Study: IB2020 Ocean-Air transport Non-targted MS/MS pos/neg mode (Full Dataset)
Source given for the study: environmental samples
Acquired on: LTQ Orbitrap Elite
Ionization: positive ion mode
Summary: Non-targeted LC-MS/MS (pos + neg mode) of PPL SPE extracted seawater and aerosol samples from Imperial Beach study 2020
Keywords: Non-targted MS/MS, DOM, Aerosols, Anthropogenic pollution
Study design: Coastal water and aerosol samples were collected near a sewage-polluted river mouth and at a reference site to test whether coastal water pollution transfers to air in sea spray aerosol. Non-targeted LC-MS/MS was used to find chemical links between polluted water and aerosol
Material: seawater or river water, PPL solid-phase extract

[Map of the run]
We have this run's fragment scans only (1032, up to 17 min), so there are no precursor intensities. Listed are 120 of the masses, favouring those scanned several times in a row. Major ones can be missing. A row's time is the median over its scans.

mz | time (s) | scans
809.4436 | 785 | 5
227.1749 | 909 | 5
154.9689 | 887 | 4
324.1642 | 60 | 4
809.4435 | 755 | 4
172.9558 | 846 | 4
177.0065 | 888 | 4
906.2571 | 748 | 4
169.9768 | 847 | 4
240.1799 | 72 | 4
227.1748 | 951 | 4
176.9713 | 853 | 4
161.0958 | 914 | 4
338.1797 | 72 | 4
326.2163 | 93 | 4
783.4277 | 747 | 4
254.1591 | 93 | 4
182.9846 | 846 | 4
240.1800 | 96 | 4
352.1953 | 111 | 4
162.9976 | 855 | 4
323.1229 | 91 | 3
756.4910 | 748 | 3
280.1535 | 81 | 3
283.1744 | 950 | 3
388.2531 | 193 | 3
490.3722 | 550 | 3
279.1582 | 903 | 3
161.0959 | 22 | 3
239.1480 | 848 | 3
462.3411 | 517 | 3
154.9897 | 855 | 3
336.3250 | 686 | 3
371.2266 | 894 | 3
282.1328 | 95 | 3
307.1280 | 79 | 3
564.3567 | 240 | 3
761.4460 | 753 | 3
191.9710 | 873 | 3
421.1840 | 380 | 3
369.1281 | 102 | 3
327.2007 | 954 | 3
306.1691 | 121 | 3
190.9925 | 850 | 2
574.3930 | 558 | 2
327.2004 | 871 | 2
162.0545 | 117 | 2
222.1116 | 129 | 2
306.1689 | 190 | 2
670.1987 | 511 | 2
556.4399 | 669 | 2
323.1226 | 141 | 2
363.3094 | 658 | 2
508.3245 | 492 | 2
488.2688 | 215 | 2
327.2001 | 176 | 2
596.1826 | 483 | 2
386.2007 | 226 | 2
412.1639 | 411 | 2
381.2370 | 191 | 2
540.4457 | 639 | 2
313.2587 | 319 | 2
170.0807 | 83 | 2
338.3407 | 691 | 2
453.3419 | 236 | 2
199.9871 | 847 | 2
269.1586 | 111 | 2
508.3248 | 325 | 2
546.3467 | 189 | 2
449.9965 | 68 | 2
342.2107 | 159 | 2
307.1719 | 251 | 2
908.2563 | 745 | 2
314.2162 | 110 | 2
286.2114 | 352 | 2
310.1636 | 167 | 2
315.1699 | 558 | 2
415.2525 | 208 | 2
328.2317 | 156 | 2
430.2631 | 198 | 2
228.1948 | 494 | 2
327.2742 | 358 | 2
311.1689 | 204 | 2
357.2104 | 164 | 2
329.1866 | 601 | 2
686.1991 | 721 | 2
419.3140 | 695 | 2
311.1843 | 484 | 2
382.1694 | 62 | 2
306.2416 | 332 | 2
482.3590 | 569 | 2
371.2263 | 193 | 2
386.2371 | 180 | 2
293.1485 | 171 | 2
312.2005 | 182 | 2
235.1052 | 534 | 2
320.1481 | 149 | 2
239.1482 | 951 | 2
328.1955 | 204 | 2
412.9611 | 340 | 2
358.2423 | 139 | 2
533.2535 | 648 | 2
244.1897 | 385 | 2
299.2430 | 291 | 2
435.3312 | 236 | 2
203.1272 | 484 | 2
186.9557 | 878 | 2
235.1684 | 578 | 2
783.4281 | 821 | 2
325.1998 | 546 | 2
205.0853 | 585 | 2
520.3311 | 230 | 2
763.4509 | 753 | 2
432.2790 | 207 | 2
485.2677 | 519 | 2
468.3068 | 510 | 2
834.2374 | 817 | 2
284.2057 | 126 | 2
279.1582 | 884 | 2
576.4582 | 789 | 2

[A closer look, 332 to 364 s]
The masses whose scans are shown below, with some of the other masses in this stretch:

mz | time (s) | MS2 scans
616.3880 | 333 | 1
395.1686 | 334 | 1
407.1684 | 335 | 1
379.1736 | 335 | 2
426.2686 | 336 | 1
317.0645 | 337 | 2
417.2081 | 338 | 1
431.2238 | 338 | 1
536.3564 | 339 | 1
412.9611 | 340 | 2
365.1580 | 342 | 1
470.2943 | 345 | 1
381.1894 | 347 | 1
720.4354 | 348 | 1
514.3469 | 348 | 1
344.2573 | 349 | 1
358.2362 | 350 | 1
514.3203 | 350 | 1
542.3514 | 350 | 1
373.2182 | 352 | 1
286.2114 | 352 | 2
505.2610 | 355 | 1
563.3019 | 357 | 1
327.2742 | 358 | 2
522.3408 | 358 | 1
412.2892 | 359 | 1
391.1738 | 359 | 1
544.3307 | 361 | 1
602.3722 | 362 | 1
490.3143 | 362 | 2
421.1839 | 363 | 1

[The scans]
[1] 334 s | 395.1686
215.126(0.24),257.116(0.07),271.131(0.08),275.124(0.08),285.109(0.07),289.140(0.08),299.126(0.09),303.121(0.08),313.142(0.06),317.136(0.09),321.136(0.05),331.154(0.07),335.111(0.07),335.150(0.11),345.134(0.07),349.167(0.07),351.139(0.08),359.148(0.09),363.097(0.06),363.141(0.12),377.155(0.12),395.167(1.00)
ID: Ion formula C20H27O8+; adduct and structure open.
Peak assignments:
- 215.126: C11H19O4+
- 257.116: C16H17O3+
- 271.131: C17H19O3+
- 285.109: C17H17O4+
- 299.126: C18H19O4+
- 303.121: C17H19O5+
- 313.142: C19H21O4+
- 317.136: C18H21O5+
- 335.111: C17H19O7+
- 363.141: C19H23O7+
- 395.167: precursor

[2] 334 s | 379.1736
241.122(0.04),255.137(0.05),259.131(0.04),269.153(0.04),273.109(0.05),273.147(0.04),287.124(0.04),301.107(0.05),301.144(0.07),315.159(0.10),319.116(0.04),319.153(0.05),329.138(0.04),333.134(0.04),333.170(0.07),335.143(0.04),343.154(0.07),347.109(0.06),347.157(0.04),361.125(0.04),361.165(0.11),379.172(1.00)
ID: Ion formula C20H27O7+; adduct and structure open. A better scan would help confirm this.

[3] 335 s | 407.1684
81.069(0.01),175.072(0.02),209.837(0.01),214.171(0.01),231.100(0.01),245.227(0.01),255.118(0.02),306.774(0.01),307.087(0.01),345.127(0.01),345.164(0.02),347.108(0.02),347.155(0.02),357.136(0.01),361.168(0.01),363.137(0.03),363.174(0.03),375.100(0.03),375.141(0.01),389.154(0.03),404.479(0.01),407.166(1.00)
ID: Ion formula C21H27O8+; adduct and structure open. A better scan would help confirm this.

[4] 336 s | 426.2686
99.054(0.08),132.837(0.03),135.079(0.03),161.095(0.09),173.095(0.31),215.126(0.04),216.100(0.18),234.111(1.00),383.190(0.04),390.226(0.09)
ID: Tentative composition C19H40NO9+. A better scan would help confirm this.
Peak assignments:
- 161.095: C11H13O+
- 173.095: C12H13O+
- 216.100: C13H14NO2+
- 234.111: C13H16NO3+

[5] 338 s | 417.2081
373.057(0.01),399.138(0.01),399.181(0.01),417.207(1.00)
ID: Ion formula C18H34NaO9+; adduct and structure open. A better scan would help confirm this.

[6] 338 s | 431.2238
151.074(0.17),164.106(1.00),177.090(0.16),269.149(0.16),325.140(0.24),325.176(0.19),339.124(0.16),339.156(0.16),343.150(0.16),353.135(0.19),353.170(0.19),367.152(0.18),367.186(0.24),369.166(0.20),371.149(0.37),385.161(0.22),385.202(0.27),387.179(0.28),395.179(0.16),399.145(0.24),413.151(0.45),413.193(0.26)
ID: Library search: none. Formula: undetermined. Low-mass fragments fit 164.106 C10H14NO+.

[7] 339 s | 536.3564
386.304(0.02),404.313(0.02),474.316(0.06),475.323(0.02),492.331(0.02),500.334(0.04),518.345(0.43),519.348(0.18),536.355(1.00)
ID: Tentative composition C30H50NO7+.
Peak assignments:
- 386.304: C25H40NO2+
- 404.313: C25H42NO3+
- 500.334: C30H46NO5+
- 518.345: C30H48NO6+
- 536.355: precursor

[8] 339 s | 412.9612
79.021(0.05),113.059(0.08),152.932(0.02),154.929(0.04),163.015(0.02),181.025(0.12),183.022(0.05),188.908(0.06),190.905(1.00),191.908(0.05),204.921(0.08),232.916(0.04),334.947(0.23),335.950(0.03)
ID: Reads as inorganic or metal-containing ion.

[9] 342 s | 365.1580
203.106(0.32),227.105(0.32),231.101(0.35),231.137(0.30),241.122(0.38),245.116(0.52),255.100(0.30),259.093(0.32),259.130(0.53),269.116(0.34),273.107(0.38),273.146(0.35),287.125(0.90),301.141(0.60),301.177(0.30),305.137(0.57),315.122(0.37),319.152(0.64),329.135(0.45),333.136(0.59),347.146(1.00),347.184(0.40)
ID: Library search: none. Formula: undetermined. Mass differences fit H2O to 347.146, 2 H2O to 329.135, CH2O2 to 319.152, CH2O2 + H2O to 301.141.

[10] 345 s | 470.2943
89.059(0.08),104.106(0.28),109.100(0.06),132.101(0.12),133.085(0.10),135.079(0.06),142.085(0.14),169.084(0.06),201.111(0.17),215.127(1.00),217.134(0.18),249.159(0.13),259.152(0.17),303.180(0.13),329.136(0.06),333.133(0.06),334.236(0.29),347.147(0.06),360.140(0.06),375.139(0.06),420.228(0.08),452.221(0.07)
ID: Ion formula C21H44NO10+; adduct and structure open. A better scan would help confirm this.
Peak assignments:
- 89.059: C4H9O2+
- 109.100: C8H13+
- 133.085: C6H13O3+
- 135.079: C9H11O+
- 169.084: C9H13O3+
- 201.111: C10H17O4+
- 215.127: C11H19O4+
- 334.236: C20H32NO3+

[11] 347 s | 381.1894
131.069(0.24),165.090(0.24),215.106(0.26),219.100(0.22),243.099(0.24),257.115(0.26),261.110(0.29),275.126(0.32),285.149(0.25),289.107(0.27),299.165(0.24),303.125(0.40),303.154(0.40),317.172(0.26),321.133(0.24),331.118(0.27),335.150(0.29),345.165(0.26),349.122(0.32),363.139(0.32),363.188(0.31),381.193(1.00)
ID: Ion formula C20H29O7+; adduct and structure open. A better scan would help confirm this.

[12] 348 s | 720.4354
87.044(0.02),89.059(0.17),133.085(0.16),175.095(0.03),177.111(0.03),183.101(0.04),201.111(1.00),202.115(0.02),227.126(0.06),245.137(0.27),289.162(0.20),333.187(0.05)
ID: Likely formula C32H62O16 ([M+NH4]+, ion C32H66NO16+).
Peak assignments:
- 89.059: C4H9O2+
- 133.085: C6H13O3+
- 183.101: C10H15O3+
- 201.111: C10H17O4+
- 227.126: C12H19O4+
- 245.137: C12H21O5+
- 289.162: C14H25O6+
Chance of each structure for C32H62O16 [M+NH4]+:
- O=C(CCCCCCC(=O)OCCOCCOCCOCCOCCOCCO)OCCOCCOCCOCCOCCOCCO (in silico) 0.08
- O=C(O)CCCCCCC(=O)OCCOCCOCCOCCOCCOCCOCCOCCOCCOCCOCCOCCO (in silico) 0.08
- something else 0.84

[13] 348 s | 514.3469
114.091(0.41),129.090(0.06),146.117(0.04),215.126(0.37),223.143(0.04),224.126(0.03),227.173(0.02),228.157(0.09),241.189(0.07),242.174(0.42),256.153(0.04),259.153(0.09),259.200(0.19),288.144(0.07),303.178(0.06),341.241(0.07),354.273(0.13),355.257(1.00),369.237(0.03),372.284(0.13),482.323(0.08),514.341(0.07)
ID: Likely formula C26H47N3O7 ([M+H]+, ion C26H48N3O7+). Class: Fatty Acyls.
Peak assignments:
- 114.091: C6H12NO+
- 129.090: C7H13O2+
- 146.117: C7H16NO2+
- 215.126: C11H19O4+
- 228.157: C12H22NO3+
- 241.189: C13H25N2O2+
- 242.174: C13H24NO3+
- 259.153: C13H23O5+
- 259.200: C13H27N2O3+
- 303.178: C15H27O6+
- 341.241: C18H33N2O4+
- 354.273: C19H36N3O3+
- 355.257: C19H35N2O4+
- 372.284: C19H38N3O4+
- 514.341: precursor
Chance of each structure for C26H47N3O7 [M+H]+:
- COC(=O)CCCCCNC(=O)CCCCCNC(=O)CCCCCNC(=O)CCCCC(=O)OC 0.53
- something else 0.47

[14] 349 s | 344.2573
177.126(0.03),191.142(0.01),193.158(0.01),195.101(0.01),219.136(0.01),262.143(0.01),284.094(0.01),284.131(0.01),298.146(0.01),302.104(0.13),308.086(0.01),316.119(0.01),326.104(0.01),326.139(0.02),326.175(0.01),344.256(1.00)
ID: Ion formula C22H34NO2+; adduct and structure open. A better scan would help confirm this.

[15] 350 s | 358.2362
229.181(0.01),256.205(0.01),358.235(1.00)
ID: Tentative composition C22H32NO3+.
Peak assignments:
- 229.181: C16H23N+•
- 256.205: C18H26N+
- 358.235: precursor

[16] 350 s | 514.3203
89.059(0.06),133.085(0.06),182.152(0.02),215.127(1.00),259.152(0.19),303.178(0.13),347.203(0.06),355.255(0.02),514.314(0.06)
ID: Likely formula C23H44O11 ([M+NH4]+, ion C23H48NO11+).
Peak assignments:
- 89.059: C4H9O2+
- 133.085: C6H13O3+
- 215.127: C11H19O4+
- 259.152: C13H23O5+
- 514.314: precursor
Chance of each structure for C23H44O11 [M+NH4]+:
- O=C(O)CCCCCCCC(=O)OCCOCCOCCOCCOCCOCCOCCO (in silico) 0.15
- O=C(CCCCCCCC(=O)OCCOCCOCCOCCO)OCCOCCOCCO (in silico) 0.07
- something else 0.78

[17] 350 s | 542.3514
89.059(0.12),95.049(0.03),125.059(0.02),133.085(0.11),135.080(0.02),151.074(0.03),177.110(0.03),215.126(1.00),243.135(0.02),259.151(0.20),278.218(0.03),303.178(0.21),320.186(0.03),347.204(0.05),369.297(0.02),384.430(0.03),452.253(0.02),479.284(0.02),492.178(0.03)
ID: Likely formula C25H48O11 ([M+NH4]+, ion C25H52NO11+).
Peak assignments:
- 89.059: C4H9O2+
- 133.085: C6H13O3+
- 215.126: C11H19O4+
- 259.151: C13H23O5+

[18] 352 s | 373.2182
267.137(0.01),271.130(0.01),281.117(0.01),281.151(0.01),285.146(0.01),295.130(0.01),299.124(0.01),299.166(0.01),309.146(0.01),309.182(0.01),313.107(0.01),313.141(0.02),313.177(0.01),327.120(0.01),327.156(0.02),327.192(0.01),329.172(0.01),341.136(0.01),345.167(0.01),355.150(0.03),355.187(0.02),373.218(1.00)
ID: Reads as calcium adduct ion (CaC17H37N2O2S+).

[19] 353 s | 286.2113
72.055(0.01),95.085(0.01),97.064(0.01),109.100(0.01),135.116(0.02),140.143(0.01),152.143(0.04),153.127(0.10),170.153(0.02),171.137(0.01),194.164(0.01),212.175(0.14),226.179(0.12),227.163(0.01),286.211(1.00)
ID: Tentative composition C14H28N3O3+.
Peak assignments:
- 95.085: C7H11+
- 97.064: C6H9O+
- 109.100: C8H13+
- 135.116: C10H15+
- 152.143: C10H18N+
- 153.127: C10H17O+
- 170.153: C10H20NO+
- 171.137: C10H19O2+
- 194.164: C11H20N3+
- 212.175: C11H22N3O+
- 226.179: C13H24NO2+
- 227.163: C13H23O3+
- 286.211: precursor

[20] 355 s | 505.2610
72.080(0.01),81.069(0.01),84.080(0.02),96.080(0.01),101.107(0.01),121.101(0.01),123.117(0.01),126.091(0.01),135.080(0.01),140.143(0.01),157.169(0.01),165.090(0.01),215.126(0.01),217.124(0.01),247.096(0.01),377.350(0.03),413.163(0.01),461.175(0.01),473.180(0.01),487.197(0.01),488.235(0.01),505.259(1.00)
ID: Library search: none. Formula: undetermined. Low-mass fragments fit 157.169 C9H21N2+, 135.080 C9H11O+, 126.091 C7H12NO+, 96.080 C6H10N+, 84.080 C5H10N+, 81.069 C6H9+, 72.080 C4H10N+.

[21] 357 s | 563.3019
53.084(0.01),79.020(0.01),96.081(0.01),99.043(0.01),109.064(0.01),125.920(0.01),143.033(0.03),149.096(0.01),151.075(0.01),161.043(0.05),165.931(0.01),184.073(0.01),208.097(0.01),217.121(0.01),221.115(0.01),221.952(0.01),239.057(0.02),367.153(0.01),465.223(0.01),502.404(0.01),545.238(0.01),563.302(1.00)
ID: Likely formula C25H48O12 ([M+Na]+, ion C25H48NaO12+). This ion alone may not settle the call.
Peak assignments:
- 99.043: C5H7O2+
- 109.064: C7H9O+
- 143.033: C6H7O4+
- 149.096: C10H13O+
- 151.075: C9H11O2+
- 161.043: C6H9O5+
- 217.121: C14H17O2+
- 221.115: C13H17O3+
- 563.302: precursor

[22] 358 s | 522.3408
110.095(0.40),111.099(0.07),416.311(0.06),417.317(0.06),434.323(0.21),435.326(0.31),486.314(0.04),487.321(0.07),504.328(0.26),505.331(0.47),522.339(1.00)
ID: Tentative composition C29H48NO7+. This ion alone may not settle the call.

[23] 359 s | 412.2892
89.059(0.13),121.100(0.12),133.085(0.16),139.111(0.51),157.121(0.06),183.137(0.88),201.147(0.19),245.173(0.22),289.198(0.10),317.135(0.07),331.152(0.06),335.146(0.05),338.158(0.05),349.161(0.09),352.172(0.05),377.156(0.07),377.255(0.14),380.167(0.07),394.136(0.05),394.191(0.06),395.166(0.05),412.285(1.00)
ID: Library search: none. Tentative formulas, best first: C19H42NO8+ 0.47. Low-mass fragments fit 157.121 C9H17O2+, 139.111 C9H15O+, 133.085 C6H13O3+, 121.100 C9H13+, 89.059 C4H9O2+.

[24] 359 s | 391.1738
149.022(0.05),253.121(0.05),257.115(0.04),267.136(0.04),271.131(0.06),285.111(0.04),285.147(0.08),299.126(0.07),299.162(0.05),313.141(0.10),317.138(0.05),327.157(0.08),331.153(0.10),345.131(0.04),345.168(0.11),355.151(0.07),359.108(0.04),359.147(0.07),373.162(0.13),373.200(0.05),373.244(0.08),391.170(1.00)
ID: Likely formula C21H26O7 ([M+H]+, ion C21H27O7+).
Peak assignments:
- 149.022: C8H5O3+
- 253.121: C17H17O2+
- 257.115: C16H17O3+
- 267.136: C18H19O2+
- 271.131: C17H19O3+
- 285.111: C17H17O4+
- 285.147: C18H21O3+
- 299.126: C18H19O4+
- 299.162: C19H23O3+
- 313.141: C19H21O4+
- 327.157: C20H23O4+
- 331.153: C19H23O5+
- 345.131: C19H21O6+
- 345.168: C20H25O5+
- 355.151: C21H23O5+
- 359.147: C20H23O6+
- 373.162: C21H25O6+
- 391.170: precursor

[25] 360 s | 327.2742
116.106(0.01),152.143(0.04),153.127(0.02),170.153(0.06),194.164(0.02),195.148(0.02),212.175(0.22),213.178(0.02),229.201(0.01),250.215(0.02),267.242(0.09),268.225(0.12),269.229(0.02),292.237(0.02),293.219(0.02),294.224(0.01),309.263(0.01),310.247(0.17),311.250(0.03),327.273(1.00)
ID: Likely formula C17H34N4O2 ([M+H]+, ion C17H35N4O2+).
Peak assignments:
- 152.143: C10H18N+
- 153.127: C10H17O+
- 170.153: C10H20NO+
- 194.164: C11H20N3+
- 195.148: C11H19N2O+
- 212.175: C11H22N3O+
- 250.215: C16H28NO+
- 267.242: C16H31N2O+
- 268.225: C16H30NO2+
- 292.237: C17H30N3O+
- 309.263: C17H33N4O+
- 310.247: C17H32N3O2+
- 327.273: precursor

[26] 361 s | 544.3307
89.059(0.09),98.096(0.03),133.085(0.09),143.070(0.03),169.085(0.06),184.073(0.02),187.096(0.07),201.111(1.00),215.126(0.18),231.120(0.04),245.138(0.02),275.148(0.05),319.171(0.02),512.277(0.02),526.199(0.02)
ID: [M+NH4]+ of C24H46O12; a weak lead is COCCOCCOCCOCCOCCOC(=O)CCCCC(=O)OCCOCCOCCOC or something close to it.
Peak assignments:
- 89.059: C4H9O2+
- 133.085: C6H13O3+
- 169.085: C9H13O3+
- 187.096: C9H15O4+
- 201.111: C10H17O4+
- 215.126: C11H19O4+
- 275.148: C13H23O6+

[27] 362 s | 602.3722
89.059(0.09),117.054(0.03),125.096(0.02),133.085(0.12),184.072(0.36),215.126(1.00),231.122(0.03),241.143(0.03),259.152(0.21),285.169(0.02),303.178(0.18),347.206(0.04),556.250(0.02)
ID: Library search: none. Formula: undetermined. Low-mass fragments fit 133.085 C6H13O3+, 89.059 C4H9O2+.

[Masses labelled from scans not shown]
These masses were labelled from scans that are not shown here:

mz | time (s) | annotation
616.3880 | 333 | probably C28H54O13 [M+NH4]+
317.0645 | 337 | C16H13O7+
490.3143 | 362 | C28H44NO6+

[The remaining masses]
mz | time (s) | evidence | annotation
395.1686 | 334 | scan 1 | C20H27O8+
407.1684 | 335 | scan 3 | probably C21H27O8+
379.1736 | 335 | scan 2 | probably C20H27O7+
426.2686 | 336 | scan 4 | tentatively C19H40NO9+
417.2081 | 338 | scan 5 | probably C18H34NaO9+
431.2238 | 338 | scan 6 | unknown
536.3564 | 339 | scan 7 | tentatively C30H50NO7+
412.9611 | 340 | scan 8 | probably an inorganic or metal-containing ion
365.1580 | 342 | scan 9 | unknown
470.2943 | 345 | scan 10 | probably C21H44NO10+
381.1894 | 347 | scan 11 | probably C20H29O7+
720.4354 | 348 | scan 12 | probably C32H62O16 [M+NH4]+
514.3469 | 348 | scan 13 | probably C26H47N3O7 [M+H]+
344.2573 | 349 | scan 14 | probably C22H34NO2+
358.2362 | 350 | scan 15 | tentatively C22H32NO3+
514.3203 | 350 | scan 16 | probably C23H44O11 [M+NH4]+
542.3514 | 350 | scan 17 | probably C25H48O11 [M+NH4]+
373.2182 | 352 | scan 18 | probably a calcium adduct ion
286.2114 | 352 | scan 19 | tentatively C14H28N3O3+
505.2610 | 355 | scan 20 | unknown
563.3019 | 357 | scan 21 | probably C25H48O12 [M+Na]+
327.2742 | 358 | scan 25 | probably C17H34N4O2 [M+H]+
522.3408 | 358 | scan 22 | tentatively C29H48NO7+
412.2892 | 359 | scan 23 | unknown
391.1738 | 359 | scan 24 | probably C21H26O7 [M+H]+
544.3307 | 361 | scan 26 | tentatively COCCOCCOCCOCCOCCOC(=O)CCCCC(=O)OCCOCCOCCOC or an isomer, C24H46O12 [M+NH4]+, usually a lab contaminant
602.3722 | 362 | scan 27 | unknown
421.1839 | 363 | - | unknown